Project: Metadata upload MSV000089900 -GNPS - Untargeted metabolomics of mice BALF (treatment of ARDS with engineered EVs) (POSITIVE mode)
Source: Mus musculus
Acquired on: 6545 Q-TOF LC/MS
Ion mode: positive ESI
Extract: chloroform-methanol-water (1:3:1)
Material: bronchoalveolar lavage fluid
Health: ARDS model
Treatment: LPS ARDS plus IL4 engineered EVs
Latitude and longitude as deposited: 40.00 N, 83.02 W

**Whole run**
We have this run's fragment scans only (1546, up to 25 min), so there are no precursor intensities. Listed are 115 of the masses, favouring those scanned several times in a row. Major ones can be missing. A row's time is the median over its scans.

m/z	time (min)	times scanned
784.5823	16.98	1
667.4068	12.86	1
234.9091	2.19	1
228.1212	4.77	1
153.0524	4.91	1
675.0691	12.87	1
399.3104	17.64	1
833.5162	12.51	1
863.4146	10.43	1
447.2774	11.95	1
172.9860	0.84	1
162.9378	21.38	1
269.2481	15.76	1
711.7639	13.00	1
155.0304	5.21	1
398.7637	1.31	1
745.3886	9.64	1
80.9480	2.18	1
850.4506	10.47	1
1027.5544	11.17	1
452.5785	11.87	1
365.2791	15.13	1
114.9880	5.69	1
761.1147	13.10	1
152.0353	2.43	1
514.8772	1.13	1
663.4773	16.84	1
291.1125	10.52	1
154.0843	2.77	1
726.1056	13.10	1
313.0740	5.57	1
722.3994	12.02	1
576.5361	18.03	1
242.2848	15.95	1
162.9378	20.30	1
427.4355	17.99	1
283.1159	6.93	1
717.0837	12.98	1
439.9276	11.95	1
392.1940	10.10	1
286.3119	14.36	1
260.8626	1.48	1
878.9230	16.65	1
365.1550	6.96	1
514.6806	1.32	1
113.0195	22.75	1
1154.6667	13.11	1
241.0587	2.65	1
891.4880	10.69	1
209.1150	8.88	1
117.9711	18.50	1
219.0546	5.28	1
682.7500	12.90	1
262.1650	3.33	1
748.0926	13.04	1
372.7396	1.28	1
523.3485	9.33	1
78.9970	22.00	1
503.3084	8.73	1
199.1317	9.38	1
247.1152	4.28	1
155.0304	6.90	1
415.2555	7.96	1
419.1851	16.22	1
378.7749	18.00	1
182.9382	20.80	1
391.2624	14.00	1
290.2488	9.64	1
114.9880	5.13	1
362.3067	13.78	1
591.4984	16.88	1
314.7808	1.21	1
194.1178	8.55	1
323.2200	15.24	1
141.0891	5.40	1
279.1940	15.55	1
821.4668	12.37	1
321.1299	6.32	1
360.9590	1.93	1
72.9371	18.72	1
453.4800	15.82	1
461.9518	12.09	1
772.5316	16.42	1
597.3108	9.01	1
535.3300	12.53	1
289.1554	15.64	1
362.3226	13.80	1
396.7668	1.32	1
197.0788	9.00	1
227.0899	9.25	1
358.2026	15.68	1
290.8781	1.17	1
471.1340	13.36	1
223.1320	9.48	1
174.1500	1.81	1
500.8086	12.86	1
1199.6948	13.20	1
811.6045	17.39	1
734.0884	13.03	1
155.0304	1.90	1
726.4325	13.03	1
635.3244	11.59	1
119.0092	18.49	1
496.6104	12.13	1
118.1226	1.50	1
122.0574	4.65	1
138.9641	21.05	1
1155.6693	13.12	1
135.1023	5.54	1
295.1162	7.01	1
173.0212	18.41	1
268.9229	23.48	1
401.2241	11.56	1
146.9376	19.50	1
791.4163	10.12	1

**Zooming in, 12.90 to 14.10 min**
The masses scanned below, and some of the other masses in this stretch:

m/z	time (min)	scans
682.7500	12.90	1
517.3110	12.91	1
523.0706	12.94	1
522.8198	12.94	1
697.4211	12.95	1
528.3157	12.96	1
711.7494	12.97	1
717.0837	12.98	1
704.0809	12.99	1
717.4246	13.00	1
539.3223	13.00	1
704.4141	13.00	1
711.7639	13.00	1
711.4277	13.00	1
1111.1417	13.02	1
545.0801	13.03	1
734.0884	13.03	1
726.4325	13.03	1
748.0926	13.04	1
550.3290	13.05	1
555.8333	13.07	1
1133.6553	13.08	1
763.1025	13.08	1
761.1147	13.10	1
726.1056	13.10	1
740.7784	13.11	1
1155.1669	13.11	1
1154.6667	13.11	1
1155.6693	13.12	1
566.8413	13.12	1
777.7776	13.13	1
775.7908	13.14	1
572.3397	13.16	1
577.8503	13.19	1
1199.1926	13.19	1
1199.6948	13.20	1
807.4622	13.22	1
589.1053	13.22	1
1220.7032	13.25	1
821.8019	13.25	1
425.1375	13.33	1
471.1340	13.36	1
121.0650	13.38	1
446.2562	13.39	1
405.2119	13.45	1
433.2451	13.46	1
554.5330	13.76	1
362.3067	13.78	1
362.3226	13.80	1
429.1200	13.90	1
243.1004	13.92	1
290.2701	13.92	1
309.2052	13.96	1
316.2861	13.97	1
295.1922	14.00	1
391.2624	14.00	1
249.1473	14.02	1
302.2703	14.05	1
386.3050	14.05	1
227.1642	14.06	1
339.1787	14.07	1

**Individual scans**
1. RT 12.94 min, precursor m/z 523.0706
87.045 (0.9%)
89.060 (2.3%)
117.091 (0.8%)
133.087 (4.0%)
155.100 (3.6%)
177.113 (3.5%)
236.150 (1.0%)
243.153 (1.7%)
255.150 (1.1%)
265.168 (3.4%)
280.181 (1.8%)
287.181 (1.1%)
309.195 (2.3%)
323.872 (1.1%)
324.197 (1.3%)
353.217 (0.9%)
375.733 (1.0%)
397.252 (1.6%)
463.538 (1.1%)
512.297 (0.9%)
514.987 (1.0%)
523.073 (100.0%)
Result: No confident match or formula.

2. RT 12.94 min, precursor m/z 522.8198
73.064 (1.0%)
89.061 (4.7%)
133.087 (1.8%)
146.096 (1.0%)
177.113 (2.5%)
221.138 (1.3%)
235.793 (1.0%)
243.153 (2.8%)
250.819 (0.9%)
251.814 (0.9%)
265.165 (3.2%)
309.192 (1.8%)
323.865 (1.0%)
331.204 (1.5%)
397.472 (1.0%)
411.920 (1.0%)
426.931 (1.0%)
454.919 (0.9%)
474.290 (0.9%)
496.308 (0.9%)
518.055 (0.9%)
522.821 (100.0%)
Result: Not annotated.

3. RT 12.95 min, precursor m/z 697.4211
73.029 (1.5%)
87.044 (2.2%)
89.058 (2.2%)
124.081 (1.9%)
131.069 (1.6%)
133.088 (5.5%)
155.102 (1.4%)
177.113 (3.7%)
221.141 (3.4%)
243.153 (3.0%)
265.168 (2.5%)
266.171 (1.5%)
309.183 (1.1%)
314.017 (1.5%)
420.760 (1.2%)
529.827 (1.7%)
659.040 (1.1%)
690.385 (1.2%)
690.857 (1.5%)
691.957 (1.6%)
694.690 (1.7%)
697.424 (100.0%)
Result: Unassigned.

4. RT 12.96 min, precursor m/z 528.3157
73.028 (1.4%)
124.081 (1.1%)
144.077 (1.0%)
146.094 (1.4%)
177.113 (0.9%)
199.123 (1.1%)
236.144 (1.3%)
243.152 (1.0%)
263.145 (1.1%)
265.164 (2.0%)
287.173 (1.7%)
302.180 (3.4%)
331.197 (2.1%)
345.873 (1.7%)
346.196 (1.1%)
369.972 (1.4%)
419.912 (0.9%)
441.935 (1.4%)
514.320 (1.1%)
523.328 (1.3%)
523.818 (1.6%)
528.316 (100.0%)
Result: Not annotated.

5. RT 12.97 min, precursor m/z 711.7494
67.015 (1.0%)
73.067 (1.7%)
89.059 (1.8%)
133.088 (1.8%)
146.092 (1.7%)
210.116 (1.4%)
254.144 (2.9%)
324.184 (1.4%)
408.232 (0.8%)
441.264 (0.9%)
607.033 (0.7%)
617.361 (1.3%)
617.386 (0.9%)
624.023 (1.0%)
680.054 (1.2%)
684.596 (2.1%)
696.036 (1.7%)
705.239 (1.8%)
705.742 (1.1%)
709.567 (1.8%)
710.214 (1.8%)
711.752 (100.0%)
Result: No confident match or formula.

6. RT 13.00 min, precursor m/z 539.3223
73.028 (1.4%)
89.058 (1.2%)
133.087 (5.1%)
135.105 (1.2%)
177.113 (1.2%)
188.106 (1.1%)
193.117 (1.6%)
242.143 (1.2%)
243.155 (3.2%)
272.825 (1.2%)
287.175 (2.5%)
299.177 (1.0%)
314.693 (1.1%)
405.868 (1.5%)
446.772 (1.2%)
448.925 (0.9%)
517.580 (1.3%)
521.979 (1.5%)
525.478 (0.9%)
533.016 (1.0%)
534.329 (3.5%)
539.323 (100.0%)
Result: No annotation.

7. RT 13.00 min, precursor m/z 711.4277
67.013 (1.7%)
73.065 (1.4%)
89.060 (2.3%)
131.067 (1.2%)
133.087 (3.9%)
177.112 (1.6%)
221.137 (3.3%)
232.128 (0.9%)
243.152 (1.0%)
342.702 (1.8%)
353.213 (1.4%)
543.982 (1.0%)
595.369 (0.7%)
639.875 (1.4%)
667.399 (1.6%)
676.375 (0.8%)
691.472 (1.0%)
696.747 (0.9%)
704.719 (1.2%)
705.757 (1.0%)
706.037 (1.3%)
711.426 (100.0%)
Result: Unknown.

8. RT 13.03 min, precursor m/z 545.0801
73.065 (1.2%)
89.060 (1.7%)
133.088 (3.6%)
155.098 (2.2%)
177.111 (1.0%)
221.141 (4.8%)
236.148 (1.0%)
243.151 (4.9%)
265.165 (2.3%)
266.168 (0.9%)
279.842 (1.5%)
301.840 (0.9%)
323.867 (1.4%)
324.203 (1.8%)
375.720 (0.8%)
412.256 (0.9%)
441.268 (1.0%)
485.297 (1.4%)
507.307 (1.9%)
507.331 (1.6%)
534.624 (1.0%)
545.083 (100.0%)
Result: No confident match or formula.

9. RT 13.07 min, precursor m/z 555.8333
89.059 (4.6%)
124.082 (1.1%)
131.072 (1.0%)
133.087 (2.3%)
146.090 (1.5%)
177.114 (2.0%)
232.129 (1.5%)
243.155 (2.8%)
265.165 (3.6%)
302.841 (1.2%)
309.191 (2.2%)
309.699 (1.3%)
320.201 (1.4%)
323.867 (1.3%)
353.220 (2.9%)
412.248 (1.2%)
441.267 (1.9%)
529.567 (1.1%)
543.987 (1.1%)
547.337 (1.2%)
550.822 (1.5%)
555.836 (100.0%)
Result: No confident match or formula.

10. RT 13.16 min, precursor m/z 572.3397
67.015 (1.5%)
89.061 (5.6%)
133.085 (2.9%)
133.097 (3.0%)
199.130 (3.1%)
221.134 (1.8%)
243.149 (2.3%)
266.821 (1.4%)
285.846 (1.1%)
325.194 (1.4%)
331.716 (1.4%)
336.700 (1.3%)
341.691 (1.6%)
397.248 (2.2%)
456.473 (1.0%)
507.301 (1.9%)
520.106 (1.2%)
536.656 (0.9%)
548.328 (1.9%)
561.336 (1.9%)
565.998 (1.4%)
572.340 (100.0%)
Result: No annotation.

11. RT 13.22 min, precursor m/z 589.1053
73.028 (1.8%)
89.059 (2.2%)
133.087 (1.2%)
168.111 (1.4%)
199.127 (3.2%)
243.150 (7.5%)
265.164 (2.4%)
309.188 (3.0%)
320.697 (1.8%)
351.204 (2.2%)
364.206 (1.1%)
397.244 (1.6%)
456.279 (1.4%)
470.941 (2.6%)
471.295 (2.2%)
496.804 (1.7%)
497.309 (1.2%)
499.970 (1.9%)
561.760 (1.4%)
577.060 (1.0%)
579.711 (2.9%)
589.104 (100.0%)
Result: No confident match or formula.

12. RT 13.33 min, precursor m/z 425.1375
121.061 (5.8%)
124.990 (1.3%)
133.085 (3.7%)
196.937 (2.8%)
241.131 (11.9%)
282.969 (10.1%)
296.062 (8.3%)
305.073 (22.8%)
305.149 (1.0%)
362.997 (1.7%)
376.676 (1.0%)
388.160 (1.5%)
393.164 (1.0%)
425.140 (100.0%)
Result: Ion C22H26KO6+, likely [M+K]+ of C22H26O6; structure open. Another ion of the same compound would help confirm this. Estimated probability 0.78.
Assigned peaks: 296.062 = C19H13KO+•; 305.073 = C21H14K+; 425.140 = precursor

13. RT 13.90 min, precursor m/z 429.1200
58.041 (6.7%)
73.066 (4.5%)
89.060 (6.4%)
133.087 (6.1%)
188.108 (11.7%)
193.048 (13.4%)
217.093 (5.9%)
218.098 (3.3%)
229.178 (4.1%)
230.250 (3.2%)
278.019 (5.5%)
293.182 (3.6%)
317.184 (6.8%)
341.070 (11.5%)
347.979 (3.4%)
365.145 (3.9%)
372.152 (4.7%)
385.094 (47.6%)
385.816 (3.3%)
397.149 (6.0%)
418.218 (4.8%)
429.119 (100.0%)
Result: Ion C22H21O9+, likely [M+H]+ of C22H20O9; structure open. A better scan would help confirm this. Estimated probability 0.73.
Assigned peaks: 73.066 = C4H9O+; 89.060 = C4H9O2+; 133.087 = C6H13O3+; 385.094 = C20H17O8+; 429.119 = precursor
Chance of each structure for C22H20O9 [M+H]+: O=C1OCCOCCOC(=O)c2ccc(cc2)C(=O)OCCOC(=O)c2ccc1cc2 0.29; O=C1OCCOCCOC(=O)c2cccc(c2)C(=O)OCCOC(=O)c2cccc1c2 0.13; O=C1OCCOCCOC(=O)c2ccccc2C(=O)OCCOC(=O)c2ccccc21 0.03; something else 0.55

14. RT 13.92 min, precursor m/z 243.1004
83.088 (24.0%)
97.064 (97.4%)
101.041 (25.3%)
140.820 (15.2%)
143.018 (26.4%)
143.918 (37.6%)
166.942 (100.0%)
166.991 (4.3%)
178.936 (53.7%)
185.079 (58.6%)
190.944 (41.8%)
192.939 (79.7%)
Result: Ion formula C13H16NaO3+; adduct and structure open. Another ion of the same compound would help confirm this. Much of the strong signal is not assigned to this ion.

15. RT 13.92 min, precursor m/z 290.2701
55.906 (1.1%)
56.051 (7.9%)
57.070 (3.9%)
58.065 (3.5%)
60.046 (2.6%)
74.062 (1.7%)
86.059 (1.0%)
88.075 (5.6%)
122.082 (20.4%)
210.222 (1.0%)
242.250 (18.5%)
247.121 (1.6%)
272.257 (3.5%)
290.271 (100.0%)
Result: Ion formula C16H36NO3+; adduct and structure open. A better scan would help confirm this. Estimated probability 0.95.
Assigned peaks: 57.070 = C4H9+; 58.065 = C3H8N+; 88.075 = C4H10NO+; 122.082 = C4H12NO3+; 210.222 = C14H28N+; 290.271 = precursor
Chance of each structure for C16H35NO3 [M+H]+: N,N-bis(2-hydroxyethyl)dodecan-1-amine oxide, CCCCCCCCCCCC[N+]([O-])(CCO)CCO 0.46; something else 0.54

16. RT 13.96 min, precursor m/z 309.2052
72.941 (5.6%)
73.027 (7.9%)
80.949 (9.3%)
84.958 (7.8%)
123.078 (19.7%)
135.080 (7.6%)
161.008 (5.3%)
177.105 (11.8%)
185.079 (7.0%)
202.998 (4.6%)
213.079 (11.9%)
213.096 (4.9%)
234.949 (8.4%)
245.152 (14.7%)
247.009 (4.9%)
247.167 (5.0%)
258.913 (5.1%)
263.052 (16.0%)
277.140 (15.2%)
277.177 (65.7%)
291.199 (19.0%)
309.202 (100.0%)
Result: Ion formula probably C16H30NaO4+.

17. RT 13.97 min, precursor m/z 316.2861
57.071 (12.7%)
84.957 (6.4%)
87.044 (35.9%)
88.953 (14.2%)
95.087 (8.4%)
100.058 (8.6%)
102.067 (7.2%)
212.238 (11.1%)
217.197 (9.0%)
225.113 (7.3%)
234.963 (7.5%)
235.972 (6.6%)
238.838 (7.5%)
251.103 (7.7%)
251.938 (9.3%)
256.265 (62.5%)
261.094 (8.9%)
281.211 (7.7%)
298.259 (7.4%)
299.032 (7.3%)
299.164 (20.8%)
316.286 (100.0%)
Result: Ion formula C18H38NO3+; adduct and structure open.

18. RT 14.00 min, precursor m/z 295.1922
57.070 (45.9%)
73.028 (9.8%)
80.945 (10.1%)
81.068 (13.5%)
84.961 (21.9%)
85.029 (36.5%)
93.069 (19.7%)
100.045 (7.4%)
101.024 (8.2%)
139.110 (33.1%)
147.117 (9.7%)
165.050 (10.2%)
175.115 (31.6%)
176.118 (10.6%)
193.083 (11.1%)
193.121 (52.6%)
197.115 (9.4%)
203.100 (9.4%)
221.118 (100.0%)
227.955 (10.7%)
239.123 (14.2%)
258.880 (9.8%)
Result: Ion C17H27O4+, likely [M+H]+ of C17H26O4; structure open.

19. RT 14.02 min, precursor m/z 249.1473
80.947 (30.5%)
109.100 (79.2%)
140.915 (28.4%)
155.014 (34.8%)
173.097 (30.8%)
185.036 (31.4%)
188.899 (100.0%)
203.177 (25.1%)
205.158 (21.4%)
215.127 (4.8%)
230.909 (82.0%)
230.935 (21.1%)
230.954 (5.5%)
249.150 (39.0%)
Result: Ion formula C13H22NaO3+; adduct and structure open. Another ion of the same compound would help confirm this.

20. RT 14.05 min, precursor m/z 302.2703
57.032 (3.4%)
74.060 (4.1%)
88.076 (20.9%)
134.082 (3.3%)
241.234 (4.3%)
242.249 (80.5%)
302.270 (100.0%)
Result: [M+H]+ of C17H35NO3; a weak lead is 3-[dodecyl(2-hydroxyethyl)amino]propanoic acid, CCCCCCCCCCCCN(CCO)CCC(=O)O or something close to it. Estimated probability 0.65.
Assigned peaks: 74.060 = C3H8NO+; 88.076 = C4H10NO+; 134.082 = C5H12NO3+; 242.249 = C15H32NO+; 302.270 = precursor

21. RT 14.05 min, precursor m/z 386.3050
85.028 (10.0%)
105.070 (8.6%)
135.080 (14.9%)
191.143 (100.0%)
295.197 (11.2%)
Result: [M+NH4]+ of C25H36O2; best candidate, uncertain: 2,2'-Methylenebis(6-tert-butyl-4-ethylphenol), CCc1cc(Cc2cc(CC)cc(C(C)(C)C)c2O)c(O)c(C(C)(C)C)c1. Estimated probability 0.55. Class: Benzene and substituted derivatives.
Assigned peaks: 85.028 = C4H5O2+; 105.070 = C8H9+; 191.143 = C13H19O+
Chance of each structure for C25H36O2 [M+NH4]+: 2,2'-Methylenebis(6-tert-butyl-4-ethylphenol), CCc1cc(Cc2cc(CC)cc(C(C)(C)C)c2O)c(O)c(C(C)(C)C)c1 0.55; COc1c(Cc2cc(C)cc(C(C)(C)C)c2OC)cc(C)cc1C(C)(C)C 0.16; something else 0.29

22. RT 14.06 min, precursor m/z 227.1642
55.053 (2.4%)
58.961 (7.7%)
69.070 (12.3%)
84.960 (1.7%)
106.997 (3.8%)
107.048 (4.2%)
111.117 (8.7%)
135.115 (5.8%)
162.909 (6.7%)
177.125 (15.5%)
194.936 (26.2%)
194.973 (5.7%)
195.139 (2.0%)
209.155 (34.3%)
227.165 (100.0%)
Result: Ion formula probably C13H23O3+.

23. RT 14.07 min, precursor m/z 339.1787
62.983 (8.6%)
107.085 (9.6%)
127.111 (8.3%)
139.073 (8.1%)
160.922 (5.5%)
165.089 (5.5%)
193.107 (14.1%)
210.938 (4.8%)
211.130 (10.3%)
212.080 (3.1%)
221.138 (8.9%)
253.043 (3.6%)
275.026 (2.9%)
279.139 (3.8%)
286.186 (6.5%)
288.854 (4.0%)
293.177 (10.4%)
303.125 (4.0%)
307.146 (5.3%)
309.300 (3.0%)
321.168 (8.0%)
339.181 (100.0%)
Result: Precursor loses H2O to 321.168.

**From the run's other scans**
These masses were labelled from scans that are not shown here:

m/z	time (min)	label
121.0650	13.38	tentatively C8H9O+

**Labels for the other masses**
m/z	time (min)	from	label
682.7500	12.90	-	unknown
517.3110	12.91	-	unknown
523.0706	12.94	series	probably a PEG-type polymer or detergent, one of a series with steps of C2H4O
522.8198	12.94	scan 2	unknown
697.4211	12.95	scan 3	unknown
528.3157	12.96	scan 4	unknown
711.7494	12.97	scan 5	unknown
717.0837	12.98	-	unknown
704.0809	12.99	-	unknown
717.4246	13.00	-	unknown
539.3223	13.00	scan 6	unknown
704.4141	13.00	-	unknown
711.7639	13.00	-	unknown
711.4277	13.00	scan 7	unknown
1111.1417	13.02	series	probably a PEG-type polymer or detergent, one of a series with steps of C2H4O
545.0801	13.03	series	probably a PEG-type polymer or detergent, one of a series with steps of C2H4O
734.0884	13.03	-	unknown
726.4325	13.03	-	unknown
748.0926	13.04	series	probably a PEG-type polymer or detergent, one of a series with steps of C2H4O
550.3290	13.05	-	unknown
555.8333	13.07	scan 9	unknown
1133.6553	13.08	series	probably a PEG-type polymer or detergent, one of a series with steps of C2H4O
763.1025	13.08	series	probably a PEG-type polymer or detergent, one of a series with steps of C2H4O
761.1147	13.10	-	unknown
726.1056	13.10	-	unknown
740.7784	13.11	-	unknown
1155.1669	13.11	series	probably a PEG-type polymer or detergent, one of a series with steps of C2H4O
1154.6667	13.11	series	probably a PEG-type polymer or detergent, one of a series with steps of C2H4O
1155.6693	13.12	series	probably a PEG-type polymer or detergent, one of a series with steps of C2H4O
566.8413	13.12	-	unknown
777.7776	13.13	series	probably a PEG-type polymer or detergent, one of a series with steps of C2H4O
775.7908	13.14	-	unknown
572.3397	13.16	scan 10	unknown
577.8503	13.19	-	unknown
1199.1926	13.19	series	probably a PEG-type polymer or detergent, one of a series with steps of C2H4O
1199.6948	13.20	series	probably a PEG-type polymer or detergent, one of a series with steps of C2H4O
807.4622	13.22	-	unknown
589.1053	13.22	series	probably a PEG-type polymer or detergent, one of a series with steps of C2H4O
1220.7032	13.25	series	probably a PEG-type polymer or detergent, one of a series with steps of C2H4O
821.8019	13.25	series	probably a PEG-type polymer or detergent, one of a series with steps of C2H4O
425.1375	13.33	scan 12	probably C22H26O6 [M+K]+
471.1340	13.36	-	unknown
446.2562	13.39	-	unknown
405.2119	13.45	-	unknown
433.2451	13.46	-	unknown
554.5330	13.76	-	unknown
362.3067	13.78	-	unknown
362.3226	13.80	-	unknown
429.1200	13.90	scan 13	probably C22H20O9 [M+H]+
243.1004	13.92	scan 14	probably C13H16NaO3+ (the spectrum may be mixed)
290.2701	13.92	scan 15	probably C16H36NO3+
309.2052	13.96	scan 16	tentatively C16H30NaO4+
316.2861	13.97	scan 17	probably C18H38NO3+
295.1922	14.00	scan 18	probably C17H26O4 [M+H]+
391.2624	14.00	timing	probably [M+Na]+ of the molecule that gives 386.3050 (C25H36O2), usually a lab contaminant
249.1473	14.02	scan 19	probably C13H22NaO3+
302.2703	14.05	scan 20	tentatively 3-[dodecyl(2-hydroxyethyl)amino]propanoic acid or an isomer, C17H35NO3 [M+H]+, usually a lab contaminant
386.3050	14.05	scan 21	tentatively 2,2'-Methylenebis(6-tert-butyl-4-ethylphenol), C25H36O2 [M+NH4]+, usually a lab contaminant
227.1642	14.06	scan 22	tentatively C13H23O3+
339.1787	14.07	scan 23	unknown

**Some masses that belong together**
- At 14.05 min, 2 masses probably come from one molecule, tentatively 2,2'-Methylenebis(6-tert-butyl-4-ethylphenol) (C25H36O2), usually a lab contaminant: 386.3050 [M+NH4]+ and 391.2624 [M+Na]+.